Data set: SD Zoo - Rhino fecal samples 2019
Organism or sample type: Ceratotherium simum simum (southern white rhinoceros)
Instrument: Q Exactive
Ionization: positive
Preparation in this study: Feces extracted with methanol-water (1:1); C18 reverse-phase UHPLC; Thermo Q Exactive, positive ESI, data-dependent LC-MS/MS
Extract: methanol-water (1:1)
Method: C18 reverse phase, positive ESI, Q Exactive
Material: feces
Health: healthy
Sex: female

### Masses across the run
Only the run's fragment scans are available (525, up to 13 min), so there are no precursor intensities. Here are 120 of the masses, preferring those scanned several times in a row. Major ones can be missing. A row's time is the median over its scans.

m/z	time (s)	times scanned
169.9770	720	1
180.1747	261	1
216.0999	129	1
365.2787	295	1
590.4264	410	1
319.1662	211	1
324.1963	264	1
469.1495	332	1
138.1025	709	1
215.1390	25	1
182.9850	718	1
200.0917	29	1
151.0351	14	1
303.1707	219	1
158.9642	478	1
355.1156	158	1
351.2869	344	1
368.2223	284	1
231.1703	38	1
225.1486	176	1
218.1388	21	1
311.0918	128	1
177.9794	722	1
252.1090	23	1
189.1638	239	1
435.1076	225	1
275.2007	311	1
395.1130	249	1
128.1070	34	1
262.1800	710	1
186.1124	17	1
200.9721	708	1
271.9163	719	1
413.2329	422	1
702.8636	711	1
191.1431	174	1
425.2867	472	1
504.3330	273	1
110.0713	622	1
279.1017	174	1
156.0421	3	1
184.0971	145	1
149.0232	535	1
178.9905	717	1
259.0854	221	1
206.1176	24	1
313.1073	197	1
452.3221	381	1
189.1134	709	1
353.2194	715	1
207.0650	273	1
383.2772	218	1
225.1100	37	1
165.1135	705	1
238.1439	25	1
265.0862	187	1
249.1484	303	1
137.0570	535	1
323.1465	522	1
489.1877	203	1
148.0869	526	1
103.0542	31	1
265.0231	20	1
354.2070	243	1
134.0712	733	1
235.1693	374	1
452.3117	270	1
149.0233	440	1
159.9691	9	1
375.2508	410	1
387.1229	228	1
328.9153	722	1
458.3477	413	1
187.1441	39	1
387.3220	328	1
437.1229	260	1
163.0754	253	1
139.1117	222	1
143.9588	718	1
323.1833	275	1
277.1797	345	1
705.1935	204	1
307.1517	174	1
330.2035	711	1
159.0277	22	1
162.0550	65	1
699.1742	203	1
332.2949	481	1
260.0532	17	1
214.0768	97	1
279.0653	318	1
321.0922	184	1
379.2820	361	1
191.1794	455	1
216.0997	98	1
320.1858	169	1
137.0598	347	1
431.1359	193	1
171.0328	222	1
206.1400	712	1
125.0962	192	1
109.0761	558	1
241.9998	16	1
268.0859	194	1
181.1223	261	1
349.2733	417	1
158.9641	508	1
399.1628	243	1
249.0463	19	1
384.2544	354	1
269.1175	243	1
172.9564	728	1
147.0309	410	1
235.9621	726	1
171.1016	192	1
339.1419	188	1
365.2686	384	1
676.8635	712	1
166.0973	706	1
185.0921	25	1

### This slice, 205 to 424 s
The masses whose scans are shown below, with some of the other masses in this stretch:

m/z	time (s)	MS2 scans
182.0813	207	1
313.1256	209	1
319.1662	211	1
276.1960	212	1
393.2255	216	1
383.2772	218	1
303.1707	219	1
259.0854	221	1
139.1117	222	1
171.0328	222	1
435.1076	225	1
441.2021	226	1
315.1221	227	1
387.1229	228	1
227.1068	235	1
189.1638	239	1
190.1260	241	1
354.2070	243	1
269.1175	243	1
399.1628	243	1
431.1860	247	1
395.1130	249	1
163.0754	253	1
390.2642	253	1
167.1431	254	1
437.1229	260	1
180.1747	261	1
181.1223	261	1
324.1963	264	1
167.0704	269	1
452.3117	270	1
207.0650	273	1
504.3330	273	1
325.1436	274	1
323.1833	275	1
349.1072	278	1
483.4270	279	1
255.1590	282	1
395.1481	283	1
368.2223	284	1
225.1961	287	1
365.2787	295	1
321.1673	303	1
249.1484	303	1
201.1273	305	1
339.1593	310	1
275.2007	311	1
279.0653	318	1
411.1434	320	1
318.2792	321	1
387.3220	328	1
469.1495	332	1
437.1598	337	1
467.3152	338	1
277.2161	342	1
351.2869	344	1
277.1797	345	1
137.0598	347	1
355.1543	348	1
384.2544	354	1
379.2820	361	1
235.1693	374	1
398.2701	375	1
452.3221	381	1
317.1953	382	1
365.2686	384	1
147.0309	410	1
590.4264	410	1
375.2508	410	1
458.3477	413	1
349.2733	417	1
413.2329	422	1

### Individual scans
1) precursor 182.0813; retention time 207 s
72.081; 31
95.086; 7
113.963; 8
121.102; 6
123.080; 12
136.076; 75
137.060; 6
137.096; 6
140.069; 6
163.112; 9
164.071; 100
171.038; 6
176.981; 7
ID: C9H12NO3+; most likely C9H11NO3 as [M+H]+. No structure assigned.
Peaks: 95.086 = C7H11+; 123.080 = C8H11O+; 136.076 = C8H10NO+; 137.060 = C8H9O2+; 164.071 = C9H10NO2+
Candidates for C9H11NO3 [M+H]+, with the chance of each: Tyrosine, NC(Cc1ccc(O)cc1)C(=O)O (13%); other (87%)

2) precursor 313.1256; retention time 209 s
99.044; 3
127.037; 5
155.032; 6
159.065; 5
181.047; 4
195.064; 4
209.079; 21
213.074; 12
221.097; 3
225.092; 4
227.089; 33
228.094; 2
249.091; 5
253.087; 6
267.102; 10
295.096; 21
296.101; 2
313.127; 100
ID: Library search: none. No confident formula. Fragments with one fitting formula: 159.065 C7H11O4+, 99.044 C5H7O2+.

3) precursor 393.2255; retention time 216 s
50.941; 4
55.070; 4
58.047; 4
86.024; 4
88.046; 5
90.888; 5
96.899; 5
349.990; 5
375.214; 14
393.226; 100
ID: Ion formula probably C20H34NaO6+. This scan alone may not settle the call.

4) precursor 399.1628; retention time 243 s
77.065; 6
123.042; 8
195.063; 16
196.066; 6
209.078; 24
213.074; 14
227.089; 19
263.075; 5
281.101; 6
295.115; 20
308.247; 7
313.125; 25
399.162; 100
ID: C17H28NaO9+; most likely C17H28O9 as [M+Na]+. No structure assigned. Class: Carboxylic acids and derivatives.
Peaks: 123.042 = C5H8NaO2+; 195.063 = C8H12NaO4+; 209.078 = C9H14NaO4+; 213.074 = C8H14NaO5+; 227.089 = C9H16NaO5+; 281.101 = C12H18NaO6+; 295.115 = C13H20NaO6+; 313.125 = C13H22NaO7+; 399.162 = C17H28NaO9+ (precursor)
Candidates for C17H28O9 [M+Na]+, with the chance of each: COC(=O)CC(C)OC(=O)CC(C)OC(=O)CC(C)OC(=O)CC(C)O (in silico) (20%); other (80%)

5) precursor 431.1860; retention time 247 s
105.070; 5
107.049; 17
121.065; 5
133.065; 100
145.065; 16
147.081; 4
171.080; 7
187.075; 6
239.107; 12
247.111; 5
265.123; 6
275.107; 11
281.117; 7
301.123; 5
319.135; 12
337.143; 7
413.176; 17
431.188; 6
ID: Composition C27H27O5+; not identified further.
Peaks: 105.070 = C8H9+; 107.049 = C7H7O+; 121.065 = C8H9O+; 133.065 = C9H9O+; 145.065 = C10H9O+; 147.081 = C10H11O+; 171.080 = C12H11O+; 187.075 = C12H11O2+; 239.107 = C16H15O2+; 247.111 = C18H15O+; 265.123 = C18H17O2+; 275.107 = C19H15O2+; 281.117 = C18H17O3+; 301.123 = C21H17O2+; 337.143 = C21H21O4+; 413.176 = C27H25O4+; 431.188 = C27H27O5+ (precursor)

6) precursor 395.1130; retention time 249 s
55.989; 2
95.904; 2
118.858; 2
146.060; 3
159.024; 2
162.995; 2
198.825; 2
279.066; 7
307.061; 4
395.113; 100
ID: Ion formula probably C22H19O7+. This scan alone may not settle the call.
Peaks: 279.066 = C17H11O4+; 307.061 = C18H11O5+; 395.113 = C22H19O7+ (precursor)

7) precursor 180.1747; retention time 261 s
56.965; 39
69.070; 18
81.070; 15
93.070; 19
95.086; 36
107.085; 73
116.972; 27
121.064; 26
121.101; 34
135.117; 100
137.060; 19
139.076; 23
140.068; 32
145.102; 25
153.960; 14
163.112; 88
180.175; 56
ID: Composition C12H22N+; not identified further. May be an in-source fragment.
Peaks: 69.070 = C5H9+; 81.070 = C6H9+; 93.070 = C7H9+; 95.086 = C7H11+; 107.085 = C8H11+; 121.101 = C9H13+; 135.117 = C10H15+; 180.175 = C12H22N+ (precursor)

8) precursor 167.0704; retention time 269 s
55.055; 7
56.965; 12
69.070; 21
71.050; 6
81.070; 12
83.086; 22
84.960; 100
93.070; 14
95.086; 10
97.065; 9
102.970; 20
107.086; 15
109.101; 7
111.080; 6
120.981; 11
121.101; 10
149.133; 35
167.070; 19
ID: Ion formula probably C9H11O3+. The call may need more than this one scan. Much of the strong signal is not assigned to this ion.

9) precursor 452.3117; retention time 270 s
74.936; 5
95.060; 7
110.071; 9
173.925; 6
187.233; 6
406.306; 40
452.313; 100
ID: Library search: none. Ranked ion formulas (unconfirmed): C24H42N3O5+ 0.87. Top candidate: [M+H]+ of C24H41N3O5. Under C24H42N3O5+: peaks explained: 406.306 C23H40N3O3+, 110.071 C5H8N3+, 95.060 C5H7N2+. Mass differences fit CH2O2 to 406.306.

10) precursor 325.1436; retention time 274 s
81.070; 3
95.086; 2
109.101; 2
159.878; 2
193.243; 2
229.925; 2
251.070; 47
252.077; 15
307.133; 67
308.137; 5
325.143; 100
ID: Composition C20H21O4+; not identified further.
Peaks: 81.070 = C6H9+; 251.070 = C16H11O3+; 307.133 = C20H19O3+; 325.143 = C20H21O4+ (precursor)

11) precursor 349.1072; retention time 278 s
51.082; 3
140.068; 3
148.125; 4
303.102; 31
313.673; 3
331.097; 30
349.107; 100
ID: C21H17O5+; most likely C21H16O5 as [M+H]+. No structure assigned.
Peaks: 303.102 = C20H15O3+; 331.097 = C21H15O4+; 349.107 = C21H17O5+ (precursor)
Candidates for C21H16O5 [M+H]+, with the chance of each: Cc1cc2oc(=O)c(CC(=O)O)c(C)c2c2occ(-c3ccccc3)c12 (22%); Cc1c(CC(=O)O)c(=O)oc2c(C)c3occ(-c4ccccc4)c3cc12 (12%); other (66%)

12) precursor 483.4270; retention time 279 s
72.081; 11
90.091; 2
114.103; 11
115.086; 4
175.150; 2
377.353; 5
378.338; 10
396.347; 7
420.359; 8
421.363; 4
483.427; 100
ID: C27H55N4O3+; most likely C27H54N4O3 as [M+H]+. No structure assigned.
Peaks: 72.081 = C4H10N+; 90.091 = C4H12NO+; 114.103 = C5H12N3+; 115.086 = C5H11N2O+; 377.353 = C24H45N2O+; 378.338 = C24H44NO2+; 420.359 = C25H46N3O2+; 483.427 = C27H55N4O3+ (precursor)
Candidates for C27H54N4O3 [M+H]+, with the chance of each: N=C(N)NCCCCNC(=O)CCCCCCCCCCCCCCCCCCCCC(=O)O (in silico) (13%); CN(C)C(=N)NCCCCNC(=O)CCCCCCCCCCCCCCCCCCC(=O)O (in silico) (8%); other (79%)

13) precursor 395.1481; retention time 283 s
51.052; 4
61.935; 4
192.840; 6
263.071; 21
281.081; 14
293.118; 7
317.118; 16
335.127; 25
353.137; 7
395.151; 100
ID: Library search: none. Ranked ion formulas (unconfirmed): C15H27N2O8S+ 0.25. Mass differences fit C2H2O to 353.137, C2H4O2 to 335.127.

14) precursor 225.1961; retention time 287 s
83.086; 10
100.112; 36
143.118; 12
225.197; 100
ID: C13H24N2O, seen as [M+H]+; assigned to Dicyclohexylurea, O=C(NC1CCCCC1)NC1CCCCC1. Class: Organic carbonic acids and derivatives.
Peaks: 83.086 = C6H11+ (piece *C1CCCCC1); 100.112 = C6H14N+ (piece *NC1CCCCC1); 143.118 = C7H15N2O+ (piece *NC(=O)NC1CCCCC1); 225.197 = C13H25N2O+ (precursor)
Candidates for C13H24N2O [M+H]+, with the chance of each: Dicyclohexylurea, O=C(NC1CCCCC1)NC1CCCCC1 (98%); other (2%)

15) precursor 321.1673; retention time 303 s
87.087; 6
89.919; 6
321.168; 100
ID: Ion formula probably C16H26NaO5+. Another ion of the same compound would help confirm this.

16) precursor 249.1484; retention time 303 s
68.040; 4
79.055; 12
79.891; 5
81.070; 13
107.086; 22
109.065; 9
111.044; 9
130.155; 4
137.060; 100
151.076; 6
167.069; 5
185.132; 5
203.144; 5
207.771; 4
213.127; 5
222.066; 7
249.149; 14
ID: Composition C15H21O3+; not identified further.
Peaks: 79.055 = C6H7+; 81.070 = C6H9+; 107.086 = C8H11+; 109.065 = C7H9O+; 111.044 = C6H7O2+; 137.060 = C8H9O2+; 151.076 = C9H11O2+; 185.132 = C14H17+; 203.144 = C14H19O+; 213.127 = C15H17O+; 249.149 = C15H21O3+ (precursor)

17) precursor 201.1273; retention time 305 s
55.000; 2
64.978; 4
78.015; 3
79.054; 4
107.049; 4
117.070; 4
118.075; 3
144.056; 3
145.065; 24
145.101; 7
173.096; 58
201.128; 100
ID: Composition C14H17O+; not identified further.
Peaks: 79.054 = C6H7+; 107.049 = C7H7O+; 117.070 = C9H9+; 145.065 = C10H9O+; 145.101 = C11H13+; 173.096 = C12H13O+; 201.128 = C14H17O+ (precursor)

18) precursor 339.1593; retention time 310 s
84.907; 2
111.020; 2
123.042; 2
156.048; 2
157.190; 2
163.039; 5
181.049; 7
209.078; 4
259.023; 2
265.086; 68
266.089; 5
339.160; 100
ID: Composition C21H23O4+; not identified further.
Peaks: 163.039 = C9H7O3+; 181.049 = C9H9O4+; 265.086 = C17H13O3+; 339.160 = C21H23O4+ (precursor)

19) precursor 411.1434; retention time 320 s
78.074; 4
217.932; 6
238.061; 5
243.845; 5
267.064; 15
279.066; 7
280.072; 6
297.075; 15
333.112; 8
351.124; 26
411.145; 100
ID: C23H23O7+; most likely C23H22O7 as [M+H]+. No structure assigned.

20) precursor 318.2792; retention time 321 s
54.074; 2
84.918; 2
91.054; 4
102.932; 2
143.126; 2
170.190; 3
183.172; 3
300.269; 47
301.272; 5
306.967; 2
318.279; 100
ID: Composition C21H36NO+; not identified further. This scan alone may not settle the call.
Peaks: 91.054 = C7H7+; 170.190 = C11H24N+; 300.269 = C21H34N+; 318.279 = C21H36NO+ (precursor)

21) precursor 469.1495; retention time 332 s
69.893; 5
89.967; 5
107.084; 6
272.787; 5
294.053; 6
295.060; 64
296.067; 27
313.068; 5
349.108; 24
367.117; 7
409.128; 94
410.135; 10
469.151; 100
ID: C25H25O9+; most likely C25H24O9 as [M+H]+. No structure assigned.
Peaks: 295.060 = C17H11O5+; 349.108 = C21H17O5+; 409.128 = C23H21O7+; 469.151 = C25H25O9+ (precursor)
Candidates for C25H24O9 [M+H]+, with the chance of each: CC(=O)OC(C1COc2cc(O)c3c(=O)cc(-c4cccc(O)c4)oc3c21)C(C)(C)OC(C)=O (in silico) (8%); COc1c(-c2ccc(O)cc2)oc2c3c(ccc2c1=O)OC(C)(C)C(OC(C)=O)C3OC(C)=O (6%); other (86%)

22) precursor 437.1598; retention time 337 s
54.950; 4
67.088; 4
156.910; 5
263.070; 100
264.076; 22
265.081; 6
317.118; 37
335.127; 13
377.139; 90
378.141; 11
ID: Tentatively CC(=O)OC(C1COc2ccc3c(=O)cc(-c4ccccc4)oc3c21)C(C)(C)OC(C)=O (C25H24O7, [M+H]+). Class: Flavonoids.
Peaks: 263.070 = C17H11O3+; 317.118 = C21H17O3+; 335.127 = C21H19O4+; 377.139 = C23H21O5+
Candidates for C25H24O7 [M+H]+, with the chance of each: CC(=O)OC(C1COc2ccc3c(=O)cc(-c4ccccc4)oc3c21)C(C)(C)OC(C)=O (57%); CC(=O)Oc1ccc2c(=O)cc(-c3ccccc3)oc2c1C1COC(C)(C)C1OC(C)=O (6%); other (37%)

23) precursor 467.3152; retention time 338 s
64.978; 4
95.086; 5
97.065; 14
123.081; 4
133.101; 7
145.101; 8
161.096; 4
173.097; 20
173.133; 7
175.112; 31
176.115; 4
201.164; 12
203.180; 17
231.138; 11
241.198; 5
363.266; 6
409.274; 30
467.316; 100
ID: Ion formula probably C30H43O4+.
Peaks: 95.086 = C7H11+; 97.065 = C6H9O+; 123.081 = C8H11O+; 133.101 = C10H13+; 145.101 = C11H13+; 161.096 = C11H13O+; 173.097 = C12H13O+; 173.133 = C13H17+; 175.112 = C12H15O+; 201.164 = C15H21+; 203.180 = C15H23+; 231.138 = C15H19O2+; 409.274 = C27H37O3+; 467.316 = C30H43O4+ (precursor)

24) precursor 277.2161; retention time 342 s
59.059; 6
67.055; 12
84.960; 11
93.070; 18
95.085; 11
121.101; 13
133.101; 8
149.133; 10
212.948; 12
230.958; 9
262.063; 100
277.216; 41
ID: C18H29O2+; most likely C18H28O2 as [M+H]+. No structure assigned.

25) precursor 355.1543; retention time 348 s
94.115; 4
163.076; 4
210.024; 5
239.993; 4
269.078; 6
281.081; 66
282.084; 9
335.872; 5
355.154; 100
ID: Ion formula probably C21H23O5+.
Peaks: 163.076 = C10H11O2+; 281.081 = C17H13O4+; 355.154 = C21H23O5+ (precursor)

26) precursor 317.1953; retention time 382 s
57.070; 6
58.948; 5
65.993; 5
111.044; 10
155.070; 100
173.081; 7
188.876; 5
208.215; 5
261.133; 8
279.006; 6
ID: Ion formula probably C16H29O6+.
Peaks: 57.070 = C4H9+; 111.044 = C6H7O2+; 155.070 = C8H11O3+; 173.081 = C8H13O4+; 261.133 = C12H21O6+

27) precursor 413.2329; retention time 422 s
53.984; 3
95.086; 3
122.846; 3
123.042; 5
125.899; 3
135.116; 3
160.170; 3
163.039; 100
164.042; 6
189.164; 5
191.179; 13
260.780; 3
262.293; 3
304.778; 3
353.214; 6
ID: Ion formula probably C25H33O5+. This scan alone may not settle the call.
Peaks: 163.039 = C9H7O3+; 189.164 = C14H21+; 191.179 = C14H23+

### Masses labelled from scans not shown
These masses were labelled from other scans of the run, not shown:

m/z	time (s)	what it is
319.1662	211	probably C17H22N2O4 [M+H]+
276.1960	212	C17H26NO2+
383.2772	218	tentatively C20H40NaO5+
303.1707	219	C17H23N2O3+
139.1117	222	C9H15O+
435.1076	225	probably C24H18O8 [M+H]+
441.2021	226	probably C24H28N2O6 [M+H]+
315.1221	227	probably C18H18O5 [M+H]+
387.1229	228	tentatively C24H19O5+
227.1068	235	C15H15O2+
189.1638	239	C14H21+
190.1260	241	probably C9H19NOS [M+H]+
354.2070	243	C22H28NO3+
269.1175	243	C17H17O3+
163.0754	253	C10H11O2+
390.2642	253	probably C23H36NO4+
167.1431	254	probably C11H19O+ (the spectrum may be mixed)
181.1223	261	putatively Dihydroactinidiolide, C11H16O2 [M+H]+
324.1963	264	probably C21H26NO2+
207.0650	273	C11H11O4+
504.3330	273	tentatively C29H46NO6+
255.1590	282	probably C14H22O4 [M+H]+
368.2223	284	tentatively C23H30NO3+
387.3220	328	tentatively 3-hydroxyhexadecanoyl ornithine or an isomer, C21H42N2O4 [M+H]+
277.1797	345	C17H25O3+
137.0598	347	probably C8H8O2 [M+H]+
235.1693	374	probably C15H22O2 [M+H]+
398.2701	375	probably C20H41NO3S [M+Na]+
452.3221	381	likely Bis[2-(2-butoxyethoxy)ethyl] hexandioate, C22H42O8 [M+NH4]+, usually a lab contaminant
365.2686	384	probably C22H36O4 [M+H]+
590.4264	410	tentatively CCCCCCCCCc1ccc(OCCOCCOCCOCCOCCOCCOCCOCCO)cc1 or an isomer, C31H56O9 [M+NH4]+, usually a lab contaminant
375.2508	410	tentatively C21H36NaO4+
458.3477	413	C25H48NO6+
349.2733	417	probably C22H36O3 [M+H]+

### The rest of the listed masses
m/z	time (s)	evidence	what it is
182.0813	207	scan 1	probably C9H11NO3 [M+H]+
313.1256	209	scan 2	unknown
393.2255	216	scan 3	tentatively C20H34NaO6+
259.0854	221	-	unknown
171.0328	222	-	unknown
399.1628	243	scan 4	probably C17H28O9 [M+Na]+
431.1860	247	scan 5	C27H27O5+
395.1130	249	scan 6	tentatively C22H19O7+
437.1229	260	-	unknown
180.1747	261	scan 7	C12H22N+
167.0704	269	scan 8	tentatively C9H11O3+ (the spectrum may be mixed)
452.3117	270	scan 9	unknown
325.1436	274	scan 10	C20H21O4+
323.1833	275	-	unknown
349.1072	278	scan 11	probably C21H16O5 [M+H]+
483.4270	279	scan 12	probably C27H54N4O3 [M+H]+
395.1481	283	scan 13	unknown
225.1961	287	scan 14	Dicyclohexylurea, C13H24N2O [M+H]+, usually a lab contaminant
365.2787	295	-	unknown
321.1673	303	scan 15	tentatively C16H26NaO5+
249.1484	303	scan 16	C15H21O3+
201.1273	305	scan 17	C14H17O+
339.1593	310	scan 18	C21H23O4+
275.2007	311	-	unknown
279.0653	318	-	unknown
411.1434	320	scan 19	probably C23H22O7 [M+H]+
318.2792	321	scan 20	probably C21H36NO+
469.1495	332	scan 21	probably C25H24O9 [M+H]+
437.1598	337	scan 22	tentatively CC(=O)OC(C1COc2ccc3c(=O)cc(-c4ccccc4)oc3c21)C(C)(C)OC(C)=O, C25H24O7 [M+H]+
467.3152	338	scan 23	tentatively C30H43O4+
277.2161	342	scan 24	probably C18H28O2 [M+H]+
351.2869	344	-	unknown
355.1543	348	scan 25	tentatively C21H23O5+
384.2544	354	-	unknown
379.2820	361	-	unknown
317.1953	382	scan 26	tentatively C16H29O6+
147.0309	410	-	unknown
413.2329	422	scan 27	tentatively C25H33O5+